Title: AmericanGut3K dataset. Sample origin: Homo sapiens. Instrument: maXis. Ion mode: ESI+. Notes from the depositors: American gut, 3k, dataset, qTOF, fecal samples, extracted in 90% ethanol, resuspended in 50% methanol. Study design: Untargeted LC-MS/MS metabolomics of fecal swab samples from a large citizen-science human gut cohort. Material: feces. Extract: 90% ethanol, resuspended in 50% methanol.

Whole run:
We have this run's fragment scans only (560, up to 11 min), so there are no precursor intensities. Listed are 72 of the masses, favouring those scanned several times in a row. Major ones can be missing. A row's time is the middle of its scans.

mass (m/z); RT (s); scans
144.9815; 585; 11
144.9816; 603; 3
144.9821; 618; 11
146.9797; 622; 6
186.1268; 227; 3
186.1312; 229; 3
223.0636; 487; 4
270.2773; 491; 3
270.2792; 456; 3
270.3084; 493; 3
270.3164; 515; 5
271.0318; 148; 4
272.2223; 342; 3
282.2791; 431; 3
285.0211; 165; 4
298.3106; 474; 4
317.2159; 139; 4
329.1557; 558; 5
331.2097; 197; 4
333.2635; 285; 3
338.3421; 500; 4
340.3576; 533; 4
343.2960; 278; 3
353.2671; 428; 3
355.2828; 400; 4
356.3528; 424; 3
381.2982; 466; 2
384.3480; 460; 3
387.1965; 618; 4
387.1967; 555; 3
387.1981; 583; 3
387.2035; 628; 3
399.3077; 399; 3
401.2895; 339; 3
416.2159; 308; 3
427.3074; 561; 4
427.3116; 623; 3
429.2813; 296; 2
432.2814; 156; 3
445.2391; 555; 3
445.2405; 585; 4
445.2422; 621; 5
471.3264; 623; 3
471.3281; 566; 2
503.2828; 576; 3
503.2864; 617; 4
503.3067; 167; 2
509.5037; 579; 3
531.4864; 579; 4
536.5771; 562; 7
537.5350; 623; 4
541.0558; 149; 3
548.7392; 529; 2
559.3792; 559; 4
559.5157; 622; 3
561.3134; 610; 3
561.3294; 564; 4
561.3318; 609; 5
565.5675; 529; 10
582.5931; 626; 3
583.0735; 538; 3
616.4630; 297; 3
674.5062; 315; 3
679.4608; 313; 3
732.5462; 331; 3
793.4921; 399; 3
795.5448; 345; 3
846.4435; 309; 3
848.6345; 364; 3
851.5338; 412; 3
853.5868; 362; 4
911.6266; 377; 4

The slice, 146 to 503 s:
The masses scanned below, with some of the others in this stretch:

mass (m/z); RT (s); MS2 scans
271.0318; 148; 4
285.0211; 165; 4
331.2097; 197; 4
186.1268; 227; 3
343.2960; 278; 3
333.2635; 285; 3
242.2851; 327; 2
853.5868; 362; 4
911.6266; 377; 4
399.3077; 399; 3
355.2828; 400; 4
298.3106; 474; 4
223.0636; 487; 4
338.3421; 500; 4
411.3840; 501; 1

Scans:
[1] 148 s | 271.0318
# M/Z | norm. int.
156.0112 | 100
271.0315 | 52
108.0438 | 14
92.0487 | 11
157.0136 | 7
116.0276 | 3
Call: Neutral formula C9H10N4O2S2 ([M+H]+); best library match sulfamethizole, SMILES Cc1nnc(NS(=O)(=O)c2ccc(N)cc2)s1.
Peak assignments:
271.0315: C9H11N4O2S2+ precursor
156.0112: C6H6NO2S+
116.0276: C3H6N3S+
108.0438: C6H6NO+
92.0487: C6H6N+

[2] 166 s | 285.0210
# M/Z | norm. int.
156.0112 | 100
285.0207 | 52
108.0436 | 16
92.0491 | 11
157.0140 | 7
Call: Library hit: Sulfachloropyridazine; C10H9ClN4O2S; [M+H]+; Nc1ccc(S(=O)(=O)Nc2ccc(Cl)nn2)cc1. The isomer Sulfaclozine (Nc1ccc(S(=O)(=O)Nc2cncc(Cl)n2)cc1) fits about as well.
Peak assignments:
285.0207: C10H10ClN4O2S+ precursor
156.0112: C6H6NO2S+
108.0436: C6H6NO+
92.0491: C6H6N+

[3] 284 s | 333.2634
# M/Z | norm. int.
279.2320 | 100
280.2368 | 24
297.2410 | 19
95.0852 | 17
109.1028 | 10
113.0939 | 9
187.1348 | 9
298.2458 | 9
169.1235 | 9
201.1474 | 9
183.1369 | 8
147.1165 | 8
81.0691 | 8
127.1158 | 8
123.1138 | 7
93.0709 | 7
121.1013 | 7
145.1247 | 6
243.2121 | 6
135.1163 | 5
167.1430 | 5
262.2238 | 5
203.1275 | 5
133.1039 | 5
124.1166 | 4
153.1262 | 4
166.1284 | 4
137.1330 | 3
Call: C18H37O5+; most likely C18H36O5 as [M+H]+. No structure assigned. Confidence 0.97.
Peak assignments:
297.2410: C18H33O3+ (2 H2O lost)
279.2320: C18H31O2+ (3 H2O lost)
203.1275: C10H19O4+
201.1474: C11H21O3+
183.1369: C11H19O2+
167.1430: C11H19O+
147.1165: C11H15+
135.1163: C10H15+
121.1013: C9H13+
95.0852: C7H11+
81.0691: C6H9+
Chance of each structure for C18H36O5 [M+H]+:
0.09 10,11,12-trihydroxyoctadecanoic acid, CCCCCCC(O)C(O)C(O)CCCCCCCCC(=O)O
0.04 9,11,12-trihydroxyoctadecanoic acid, CCCCCCC(O)C(O)CC(O)CCCCCCCC(=O)O
0.04 9,10,12-trihydroxyoctadecanoic acid, CCCCCCC(O)CC(O)C(O)CCCCCCCC(=O)O
0.03 Isophloionolic acid, O=C(O)CCCCCCCC(O)C(O)CCCCCCCCO
0.80 other

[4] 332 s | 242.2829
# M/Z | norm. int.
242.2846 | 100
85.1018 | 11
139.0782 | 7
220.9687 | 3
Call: Composition C16H36N+; not identified further. Confidence 0.95.
Peak assignments:
242.2846: C16H36N+ precursor
85.1018: C6H13+

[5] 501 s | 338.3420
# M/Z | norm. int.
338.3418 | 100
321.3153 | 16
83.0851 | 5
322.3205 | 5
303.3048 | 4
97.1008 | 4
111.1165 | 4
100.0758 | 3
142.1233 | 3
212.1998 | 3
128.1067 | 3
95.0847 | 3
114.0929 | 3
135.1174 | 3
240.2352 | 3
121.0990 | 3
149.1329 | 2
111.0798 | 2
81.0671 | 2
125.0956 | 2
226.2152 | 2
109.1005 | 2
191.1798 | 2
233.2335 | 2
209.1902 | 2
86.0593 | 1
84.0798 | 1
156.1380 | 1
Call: C22H43NO, seen as [M+H]+: FA 22:1 amide.
Peak assignments:
338.3418: C22H44NO+ precursor
321.3153: C22H41O+ (NH3 lost)
303.3048: C22H39+ (H2O + NH3 lost)
226.2152: C14H28NO+
212.1998: C13H26NO+
156.1380: C9H18NO+
149.1329: C11H17+
142.1233: C8H16NO+
135.1174: C10H15+
128.1067: C7H14NO+
125.0956: C8H13O+
111.1165: C8H15+
111.0798: C7H11O+
109.1005: C8H13+
100.0758: C5H10NO+
97.1008: C7H13+
95.0847: C7H11+
86.0593: C4H8NO+
83.0851: C6H11+

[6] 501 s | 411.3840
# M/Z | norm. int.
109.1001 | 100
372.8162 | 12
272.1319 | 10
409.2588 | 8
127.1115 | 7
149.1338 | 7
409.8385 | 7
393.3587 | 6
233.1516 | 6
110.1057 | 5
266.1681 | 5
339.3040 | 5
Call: Composition C26H51O3+; not identified further. Confidence 0.93. Class: Fatty Acyls.
Peak assignments:
127.1115: C8H15O+
109.1001: C8H13+
Chance of each structure for C26H50O3 [M+H]+:
0.13 4-(oxolan-2-yl)butan-2-yl octadecanoate, CCCCCCCCCCCCCCCCCC(=O)OC(C)CCC1CCCO1
0.06 6-(oxiran-2-yl)hexyl octadecanoate, CCCCCCCCCCCCCCCCCC(=O)OCCCCCCC1CO1
0.81 other

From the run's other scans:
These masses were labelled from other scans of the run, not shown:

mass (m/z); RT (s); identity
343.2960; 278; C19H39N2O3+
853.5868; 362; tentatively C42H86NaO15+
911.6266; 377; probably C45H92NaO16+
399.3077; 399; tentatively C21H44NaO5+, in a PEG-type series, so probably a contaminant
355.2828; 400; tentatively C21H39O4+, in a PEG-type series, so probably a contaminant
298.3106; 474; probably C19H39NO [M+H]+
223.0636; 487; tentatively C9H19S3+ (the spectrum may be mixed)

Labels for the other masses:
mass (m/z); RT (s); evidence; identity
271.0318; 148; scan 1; putatively sulfamethizole, C9H10N4O2S2 [M+H]+, often an added standard
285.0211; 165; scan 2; putatively Sulfachloropyridazine or an isomer, C10H9ClN4O2S [M+H]+, often an added standard
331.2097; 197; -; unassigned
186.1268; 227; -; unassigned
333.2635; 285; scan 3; probably C18H36O5 [M+H]+
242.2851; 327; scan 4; C16H36N+
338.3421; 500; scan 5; putatively FA 22:1 amide, C22H43NO [M+H]+, usually a lab contaminant
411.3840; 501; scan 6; C26H51O3+